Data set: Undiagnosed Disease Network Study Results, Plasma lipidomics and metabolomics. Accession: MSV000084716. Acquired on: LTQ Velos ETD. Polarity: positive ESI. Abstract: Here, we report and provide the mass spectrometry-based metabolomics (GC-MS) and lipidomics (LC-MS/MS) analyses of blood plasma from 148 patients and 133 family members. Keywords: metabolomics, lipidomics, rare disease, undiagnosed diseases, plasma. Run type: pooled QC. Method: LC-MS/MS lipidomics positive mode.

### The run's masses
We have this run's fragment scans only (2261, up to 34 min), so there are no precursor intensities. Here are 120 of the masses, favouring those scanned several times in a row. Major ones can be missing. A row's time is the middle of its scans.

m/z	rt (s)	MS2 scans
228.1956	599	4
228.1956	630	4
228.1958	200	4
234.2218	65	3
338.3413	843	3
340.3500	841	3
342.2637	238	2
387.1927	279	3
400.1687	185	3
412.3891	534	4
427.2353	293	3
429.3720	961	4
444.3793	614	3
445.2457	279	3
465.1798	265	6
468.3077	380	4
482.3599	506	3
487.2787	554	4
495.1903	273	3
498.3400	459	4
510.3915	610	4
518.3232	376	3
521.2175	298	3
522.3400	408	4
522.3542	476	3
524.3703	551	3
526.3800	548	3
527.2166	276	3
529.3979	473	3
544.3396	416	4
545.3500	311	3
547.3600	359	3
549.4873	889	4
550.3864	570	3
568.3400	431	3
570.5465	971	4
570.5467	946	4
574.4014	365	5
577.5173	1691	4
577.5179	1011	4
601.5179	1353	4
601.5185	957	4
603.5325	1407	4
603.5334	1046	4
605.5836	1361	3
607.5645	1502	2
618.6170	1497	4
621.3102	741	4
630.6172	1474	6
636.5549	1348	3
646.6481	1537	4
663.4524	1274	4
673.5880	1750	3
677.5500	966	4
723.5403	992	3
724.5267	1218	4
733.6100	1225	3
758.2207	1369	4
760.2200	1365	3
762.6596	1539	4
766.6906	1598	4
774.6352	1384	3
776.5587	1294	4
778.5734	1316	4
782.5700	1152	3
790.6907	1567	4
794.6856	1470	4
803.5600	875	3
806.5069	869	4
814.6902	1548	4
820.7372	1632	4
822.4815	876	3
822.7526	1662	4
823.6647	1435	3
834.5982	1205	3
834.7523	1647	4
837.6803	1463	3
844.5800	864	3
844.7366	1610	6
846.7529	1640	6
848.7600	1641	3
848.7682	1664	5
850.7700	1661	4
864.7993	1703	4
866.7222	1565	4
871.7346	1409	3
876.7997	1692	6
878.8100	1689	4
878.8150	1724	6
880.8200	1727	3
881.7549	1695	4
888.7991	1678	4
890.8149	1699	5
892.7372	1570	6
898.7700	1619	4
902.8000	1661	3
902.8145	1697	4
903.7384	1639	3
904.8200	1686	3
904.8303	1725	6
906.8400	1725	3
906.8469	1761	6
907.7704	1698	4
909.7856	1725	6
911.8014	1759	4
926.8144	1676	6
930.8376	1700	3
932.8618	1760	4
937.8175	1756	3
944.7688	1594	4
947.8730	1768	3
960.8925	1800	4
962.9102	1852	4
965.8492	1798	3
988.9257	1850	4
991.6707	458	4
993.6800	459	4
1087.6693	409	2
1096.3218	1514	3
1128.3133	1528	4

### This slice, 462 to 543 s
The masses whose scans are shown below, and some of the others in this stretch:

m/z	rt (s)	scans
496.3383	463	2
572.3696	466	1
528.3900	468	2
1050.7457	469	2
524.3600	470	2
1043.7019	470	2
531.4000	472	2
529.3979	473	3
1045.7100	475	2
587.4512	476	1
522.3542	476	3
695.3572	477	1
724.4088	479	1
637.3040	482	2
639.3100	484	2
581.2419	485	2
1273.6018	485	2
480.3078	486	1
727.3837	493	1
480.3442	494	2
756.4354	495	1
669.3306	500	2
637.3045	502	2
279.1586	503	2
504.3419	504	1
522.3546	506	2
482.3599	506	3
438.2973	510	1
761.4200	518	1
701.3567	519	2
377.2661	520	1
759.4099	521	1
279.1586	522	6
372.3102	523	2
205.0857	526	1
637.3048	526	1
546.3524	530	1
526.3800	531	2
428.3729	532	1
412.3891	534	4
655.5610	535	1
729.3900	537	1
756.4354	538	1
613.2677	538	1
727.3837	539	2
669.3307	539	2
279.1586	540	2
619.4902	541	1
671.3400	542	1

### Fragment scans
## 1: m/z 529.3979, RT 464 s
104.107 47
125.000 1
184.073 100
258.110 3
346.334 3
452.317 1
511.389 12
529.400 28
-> Mass differences fit H2O to 511.389. Ranked ion formulas (unconfirmed): C32H53N2O4+, score 0.79. Top candidate: [M+H]+ of C32H52N2O4. Assuming C32H53N2O4+: assigned ions: 511.389 C32H51N2O3+, 104.107 C5H14NO+.

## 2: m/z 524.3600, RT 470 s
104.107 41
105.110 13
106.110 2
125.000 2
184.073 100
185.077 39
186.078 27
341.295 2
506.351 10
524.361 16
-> Best ion formula, uncertain: C26H53NO7P+. The selected precursor is its M+2 isotope peak.

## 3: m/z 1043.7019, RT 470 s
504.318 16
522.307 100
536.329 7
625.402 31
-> Composition C52H105N2O14P2+; not identified further. This scan alone may not settle the call. Much of the strong signal is not assigned to this ion.

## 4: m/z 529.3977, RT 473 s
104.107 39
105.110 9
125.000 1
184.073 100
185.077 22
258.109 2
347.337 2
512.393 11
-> Small ions: 104.107 C5H14NO+. Often a marker: 104.107 (choline); isomers are possible. Ranked ion formulas (unconfirmed): C25H58N2O7P+, score 0.12.

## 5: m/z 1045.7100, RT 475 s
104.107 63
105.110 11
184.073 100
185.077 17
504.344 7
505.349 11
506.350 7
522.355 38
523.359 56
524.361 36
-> Composition C52H105N2O14P2+; not identified further. The selected precursor is its M+2 isotope peak.

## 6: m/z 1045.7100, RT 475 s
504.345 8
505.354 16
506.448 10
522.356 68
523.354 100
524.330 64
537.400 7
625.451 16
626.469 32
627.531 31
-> Composition C52H105N2O14P2+; not identified further. The selected precursor is its M+2 isotope peak.

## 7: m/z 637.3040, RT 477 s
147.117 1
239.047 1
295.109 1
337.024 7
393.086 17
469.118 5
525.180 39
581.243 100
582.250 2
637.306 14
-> Best ion formula, uncertain: C33H51O8P2+. Another ion of the same compound would help confirm this.
Fragment ions:
- 337.024 C11H15O8P2+
- 393.086 C15H23O8P2+
- 469.118 C21H27O8P2+
- 525.180 C25H35O8P2+
- 581.243 C29H43O8P2+ loss of C4H8
- 637.306 C33H51O8P2+ (precursor)

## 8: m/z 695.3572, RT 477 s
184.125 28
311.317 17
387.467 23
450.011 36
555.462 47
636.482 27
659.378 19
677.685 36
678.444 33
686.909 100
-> Best ion formula, uncertain: C35H57N2O8P2+. Another ion of the same compound would help confirm this. Much of the strong signal is not assigned to this ion.

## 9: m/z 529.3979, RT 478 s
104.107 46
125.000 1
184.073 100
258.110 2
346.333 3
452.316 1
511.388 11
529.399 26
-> Mass differences fit H2O to 511.388. Ranked ion formulas (unconfirmed): C32H53N2O4+, score 0.77. Top candidate: [M+H]+ of C32H52N2O4. Assuming C32H53N2O4+: peaks explained: 511.388 C32H51N2O3+, 104.107 C5H14NO+.

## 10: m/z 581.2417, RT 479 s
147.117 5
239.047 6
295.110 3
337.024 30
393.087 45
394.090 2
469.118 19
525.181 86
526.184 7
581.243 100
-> Mass differences fit C4H8 to 525.181. Small ions: 147.117 C11H15+.

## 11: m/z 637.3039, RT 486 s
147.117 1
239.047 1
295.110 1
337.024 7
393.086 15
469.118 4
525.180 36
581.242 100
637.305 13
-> Best ion formula, uncertain: C33H51O8P2+. Another ion of the same compound would help confirm this.
Fragment ions:
- 337.024 C11H15O8P2+
- 393.086 C15H23O8P2+
- 525.180 C25H35O8P2+
- 581.242 C29H43O8P2+ loss of C4H8
- 637.305 C33H51O8P2+ (precursor)

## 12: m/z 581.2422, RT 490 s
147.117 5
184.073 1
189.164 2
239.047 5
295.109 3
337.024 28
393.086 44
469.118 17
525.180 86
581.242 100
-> Mass differences fit C4H8 to 525.180. Small ions: 147.117 C11H15+. Ranked ion formulas (unconfirmed): C30H37N4O6S+, score 0.10.

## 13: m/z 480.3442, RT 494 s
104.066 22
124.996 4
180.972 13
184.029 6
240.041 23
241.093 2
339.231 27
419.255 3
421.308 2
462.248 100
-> Composition C24H51NO6P+; not identified further. This scan alone may not settle the call. Much of the strong signal is not assigned to this ion.

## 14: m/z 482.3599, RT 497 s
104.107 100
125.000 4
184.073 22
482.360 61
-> Probably LPC O-16:0, C24H52NO6P, as [M+H]+.
Fragment ions:
- 104.107 C5H14NO+
- 184.073 C5H15NO4P+
- 482.360 C24H53NO6P+ (precursor)

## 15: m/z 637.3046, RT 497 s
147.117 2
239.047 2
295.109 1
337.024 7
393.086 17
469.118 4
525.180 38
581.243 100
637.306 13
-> Mass differences fit C4H8 to 581.243. Ranked ion formulas (unconfirmed): C29H49O15+, score 0.77. Top candidate: [M+H]+ of C29H48O15. Assuming C29H49O15+: peaks explained: 581.243 C25H41O15+, 525.180 C21H33O15+, 469.118 C17H25O15+, 393.086 C11H21O15+.

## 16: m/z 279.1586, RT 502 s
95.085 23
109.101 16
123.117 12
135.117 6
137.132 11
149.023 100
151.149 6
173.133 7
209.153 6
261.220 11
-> Ion C16H23O4+, likely [M+H]+ of C16H22O4; structure open. Class: Benzene and substituted derivatives. This scan alone may not settle the call.
Candidates for C16H22O4 [M+H]+, with the chance of each:
- Diisobutyl phthalate, CC(C)COC(=O)c1ccccc1C(=O)OCC(C)C: 0.27
- Dibutyl phthalate, CCCCOC(=O)c1ccccc1C(=O)OCCCC: 0.06
- Octyl hydrogen phthalate, CCCCCCCCOC(=O)c1ccccc1C(=O)O: 0.06
- none of these: 0.61
Fragment ions:
- 95.085 C7H11+
- 109.101 C8H13+
- 123.117 C9H15+
- 135.117 C10H15+
- 137.132 C10H17+
- 149.023 C8H5O3+
- 151.149 C11H19+
- 173.133 C13H17+
- 209.153 C13H21O2+ loss of C3H2O2

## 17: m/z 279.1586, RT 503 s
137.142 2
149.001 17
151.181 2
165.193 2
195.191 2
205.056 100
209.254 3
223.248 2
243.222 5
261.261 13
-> Composition C16H23O4+; not identified further. This scan alone may not settle the call. Much of the strong signal is not assigned to this ion.

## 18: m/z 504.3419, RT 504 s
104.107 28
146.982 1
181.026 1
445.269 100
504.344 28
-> Appears at about the same time as scan 14, and together they fit one molecule, C24H52NO6P, as [M+H]+ there and [M+Na]+ here. A weak lead: LPC O-16:0, C24H52NO6P, [M+Na]+.
Fragment ions:
- 104.107 C5H14NO+
- 445.269 C21H43NaO6P+ loss of C3H9N
- 504.344 C24H52NNaO6P+ (precursor)

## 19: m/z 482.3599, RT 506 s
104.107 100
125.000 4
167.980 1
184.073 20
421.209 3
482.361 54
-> Probably LPC O-16:0, C24H52NO6P, as [M+H]+.
Fragment ions:
- 104.107 C5H14NO+
- 184.073 C5H15NO4P+
- 482.361 C24H53NO6P+ (precursor)

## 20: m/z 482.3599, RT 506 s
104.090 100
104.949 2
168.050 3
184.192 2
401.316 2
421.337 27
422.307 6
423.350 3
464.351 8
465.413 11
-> Composition C24H53NO6P+; not identified further. This scan alone may not settle the call.

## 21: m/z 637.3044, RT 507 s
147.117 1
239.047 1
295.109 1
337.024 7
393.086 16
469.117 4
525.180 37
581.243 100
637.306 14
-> Mass differences fit C4H8 to 581.243. Ranked ion formulas (unconfirmed): C29H49O15+, score 0.72. Top candidate: [M+H]+ of C29H48O15. Assuming C29H49O15+: peaks explained: 581.243 C25H41O15+, 525.180 C21H33O15+, 469.117 C17H25O15+, 393.086 C11H21O15+.

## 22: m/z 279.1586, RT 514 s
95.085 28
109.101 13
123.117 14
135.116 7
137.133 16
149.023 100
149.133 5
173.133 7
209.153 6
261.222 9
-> Ion C16H23O4+, likely [M+H]+ of C16H22O4; structure open. Class: Benzene and substituted derivatives.
Fragment ions:
- 95.085 C7H11+
- 109.101 C8H13+
- 123.117 C9H15+
- 135.116 C10H15+
- 137.133 C10H17+
- 149.023 C8H5O3+
- 149.133 C11H17+
- 173.133 C13H17+
- 209.153 C13H21O2+ loss of C3H2O2

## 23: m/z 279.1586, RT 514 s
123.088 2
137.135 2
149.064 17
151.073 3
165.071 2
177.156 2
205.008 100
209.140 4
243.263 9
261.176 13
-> Composition C16H23O4+; not identified further. This scan alone may not settle the call. Much of the strong signal is not assigned to this ion.

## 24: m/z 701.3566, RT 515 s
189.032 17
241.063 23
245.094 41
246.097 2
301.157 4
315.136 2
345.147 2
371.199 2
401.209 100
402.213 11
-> Best ion formula, uncertain: C35H59O10P2+.
Fragment ions:
- 189.032 C7H10O4P+
- 241.063 C11H14O4P+
- 245.094 C11H18O4P+
- 401.209 C20H34O6P+

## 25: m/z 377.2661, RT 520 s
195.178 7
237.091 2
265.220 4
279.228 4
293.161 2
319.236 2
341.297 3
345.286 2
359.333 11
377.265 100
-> Best ion formula, uncertain: C21H38NaO4+. Another ion of the same compound would help confirm this.

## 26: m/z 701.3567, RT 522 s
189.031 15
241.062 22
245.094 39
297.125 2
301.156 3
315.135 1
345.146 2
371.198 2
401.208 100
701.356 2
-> Best ion formula, uncertain: C35H59O10P2+.
Fragment ions:
- 189.031 C7H10O4P+
- 241.062 C11H14O4P+
- 245.094 C11H18O4P+
- 401.208 C20H34O6P+
- 701.356 C35H59O10P2+ (precursor)

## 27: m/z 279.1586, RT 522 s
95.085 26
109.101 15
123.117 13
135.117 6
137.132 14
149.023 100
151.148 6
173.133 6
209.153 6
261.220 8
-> Ion C16H23O4+, likely [M+H]+ of C16H22O4; structure open. Class: Benzene and substituted derivatives.
Fragment ions:
- 95.085 C7H11+
- 109.101 C8H13+
- 123.117 C9H15+
- 135.117 C10H15+
- 137.132 C10H17+
- 149.023 C8H5O3+
- 151.148 C11H19+
- 173.133 C13H17+
- 209.153 C13H21O2+ loss of C3H2O2

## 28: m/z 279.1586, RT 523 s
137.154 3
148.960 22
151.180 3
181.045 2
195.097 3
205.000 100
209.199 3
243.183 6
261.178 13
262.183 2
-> Composition C16H23O4+; not identified further. This scan alone may not settle the call. Much of the strong signal is not assigned to this ion.

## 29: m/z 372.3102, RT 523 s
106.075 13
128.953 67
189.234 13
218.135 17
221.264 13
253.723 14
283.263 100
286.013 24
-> Composition C21H42NO4+; not identified further.

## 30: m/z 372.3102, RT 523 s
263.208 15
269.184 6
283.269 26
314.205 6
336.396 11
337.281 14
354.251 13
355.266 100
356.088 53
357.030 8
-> Best ion formula, uncertain: C21H42NO4+. Much of the strong signal is not assigned to this ion.

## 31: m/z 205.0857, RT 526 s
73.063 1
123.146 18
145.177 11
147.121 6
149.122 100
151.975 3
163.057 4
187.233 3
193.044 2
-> Best ion formula, uncertain: C12H13O3+. This scan alone may not settle the call. Much of the strong signal is not assigned to this ion.

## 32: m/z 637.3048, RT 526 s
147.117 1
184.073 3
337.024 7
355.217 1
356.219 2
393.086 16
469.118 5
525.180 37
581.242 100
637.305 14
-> Mass differences fit C4H8 to 581.242. Ranked ion formulas (unconfirmed): C29H49O15+, score 0.77. Top candidate: [M+H]+ of C29H48O15. Assuming C29H49O15+: assigned product ions: 581.242 C25H41O15+, 525.180 C21H33O15+, 469.118 C17H25O15+, 393.086 C11H21O15+.

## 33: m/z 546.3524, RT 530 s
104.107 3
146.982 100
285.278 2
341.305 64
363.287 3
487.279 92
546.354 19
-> Probably LPC 18:0, C26H54NO7P, as [M+Na]+.
Fragment ions:
- 146.982 C2H5NaO4P+
- 341.305 C21H41O3+
- 487.279 C23H45NaO7P+ loss of C3H9N
- 546.354 C26H54NNaO7P+ (precursor)

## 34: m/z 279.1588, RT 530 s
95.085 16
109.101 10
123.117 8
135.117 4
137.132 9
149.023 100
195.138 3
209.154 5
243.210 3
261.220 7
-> Ion C16H23O4+, likely [M+H]+ of C16H22O4; structure open. Class: Benzene and substituted derivatives.
Fragment ions:
- 95.085 C7H11+
- 109.101 C8H13+
- 123.117 C9H15+
- 135.117 C10H15+
- 137.132 C10H17+
- 149.023 C8H5O3+
- 209.154 C13H21O2+ loss of C3H2O2

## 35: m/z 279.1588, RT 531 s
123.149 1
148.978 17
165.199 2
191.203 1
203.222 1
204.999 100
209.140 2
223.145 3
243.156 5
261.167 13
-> Composition C16H23O4+; not identified further. This scan alone may not settle the call. Much of the strong signal is not assigned to this ion.

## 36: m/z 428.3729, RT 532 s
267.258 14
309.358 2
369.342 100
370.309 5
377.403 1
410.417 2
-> Best ion formula, uncertain: C25H50NO4+. This scan alone may not settle the call. Much of the strong signal is not assigned to this ion.

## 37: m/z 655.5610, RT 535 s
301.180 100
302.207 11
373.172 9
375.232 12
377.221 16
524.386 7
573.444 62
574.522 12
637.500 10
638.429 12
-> Best ion formula, uncertain: C38H75N2O6+. This scan alone may not settle the call.

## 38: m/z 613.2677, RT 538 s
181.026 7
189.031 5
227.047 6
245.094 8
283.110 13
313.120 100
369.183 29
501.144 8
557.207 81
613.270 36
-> Mass differences fit C4H8 to 557.207. Ranked ion formulas (unconfirmed): C30H47O9P2+, score 0.21.

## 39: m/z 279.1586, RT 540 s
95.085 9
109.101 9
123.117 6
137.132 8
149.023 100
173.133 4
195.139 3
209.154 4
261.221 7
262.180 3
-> [M+H]+ of C16H22O4; a weak lead is Dibutyl phthalate, CCCCOC(=O)c1ccccc1C(=O)OCCCC or something close to it. Class: Benzene and substituted derivatives.
Fragment ions:
- 95.085 C7H11+
- 109.101 C8H13+
- 123.117 C9H15+
- 137.132 C10H17+
- 149.023 C8H5O3+
- 173.133 C13H17+

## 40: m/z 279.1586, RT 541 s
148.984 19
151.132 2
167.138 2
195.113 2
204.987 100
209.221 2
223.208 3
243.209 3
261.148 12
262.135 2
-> Composition C16H23O4+; not identified further. This scan alone may not settle the call. Much of the strong signal is not assigned to this ion.

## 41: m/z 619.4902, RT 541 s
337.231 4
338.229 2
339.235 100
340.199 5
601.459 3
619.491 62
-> Best ion formula, uncertain: C36H68NaO6+. This scan alone may not settle the call.

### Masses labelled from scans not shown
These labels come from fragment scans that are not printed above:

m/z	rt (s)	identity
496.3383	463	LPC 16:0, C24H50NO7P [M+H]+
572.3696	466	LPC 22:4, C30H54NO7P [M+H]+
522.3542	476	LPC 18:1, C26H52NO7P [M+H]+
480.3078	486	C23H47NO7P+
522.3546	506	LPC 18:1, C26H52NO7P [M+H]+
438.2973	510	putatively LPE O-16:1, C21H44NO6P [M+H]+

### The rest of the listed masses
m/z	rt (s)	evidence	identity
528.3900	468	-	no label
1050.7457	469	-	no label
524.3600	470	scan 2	perhaps an isotope peak of C26H53NO7P+
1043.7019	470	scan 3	probably C52H105N2O14P2+ (the spectrum may be mixed)
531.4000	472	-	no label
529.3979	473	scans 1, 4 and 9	no label
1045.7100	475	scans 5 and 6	perhaps an isotope peak of C52H105N2O14P2+
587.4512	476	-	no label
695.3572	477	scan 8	tentatively C35H57N2O8P2+ (the spectrum may be mixed)
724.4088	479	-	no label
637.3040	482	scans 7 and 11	tentatively C33H51O8P2+
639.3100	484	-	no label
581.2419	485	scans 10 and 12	no label
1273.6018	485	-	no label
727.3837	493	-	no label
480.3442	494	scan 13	probably C24H51NO6P+ (the spectrum may be mixed)
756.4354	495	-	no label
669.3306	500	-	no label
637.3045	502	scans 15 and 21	no label
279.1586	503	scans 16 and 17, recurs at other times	probably C16H22O4 [M+H]+ (perhaps background, or a peak's tail)
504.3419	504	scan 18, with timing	probably [M+Na]+ of the molecule that gives 482.3599 (likely LPC O-16:0)
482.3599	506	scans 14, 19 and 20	likely LPC O-16:0, C24H52NO6P [M+H]+
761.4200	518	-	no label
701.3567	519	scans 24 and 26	tentatively C35H59O10P2+
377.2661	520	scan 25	tentatively C21H38NaO4+
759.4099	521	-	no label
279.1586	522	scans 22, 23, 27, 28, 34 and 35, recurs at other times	probably C16H22O4 [M+H]+ (perhaps background, or a peak's tail)
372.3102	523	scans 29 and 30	probably C21H42NO4+
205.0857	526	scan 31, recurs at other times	tentatively C12H13O3+ (the spectrum may be mixed) (perhaps background, or a peak's tail)
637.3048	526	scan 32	no label
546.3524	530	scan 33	likely LPC 18:0, C26H54NO7P [M+Na]+
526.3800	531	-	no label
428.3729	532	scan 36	tentatively C25H50NO4+ (the spectrum may be mixed)
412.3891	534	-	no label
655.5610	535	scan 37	tentatively C38H75N2O6+
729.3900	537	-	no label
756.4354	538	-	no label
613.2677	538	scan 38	no label
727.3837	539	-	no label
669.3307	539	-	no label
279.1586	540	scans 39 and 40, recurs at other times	tentatively Dibutyl phthalate or an isomer, C16H22O4 [M+H]+, usually a lab contaminant (perhaps background, or a peak's tail)
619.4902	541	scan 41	tentatively C36H68NaO6+
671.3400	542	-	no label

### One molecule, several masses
- At 506 s, 2 masses probably come from one molecule, likely LPC O-16:0 (C24H52NO6P): 482.3599 [M+H]+ and 504.3419 [M+Na]+.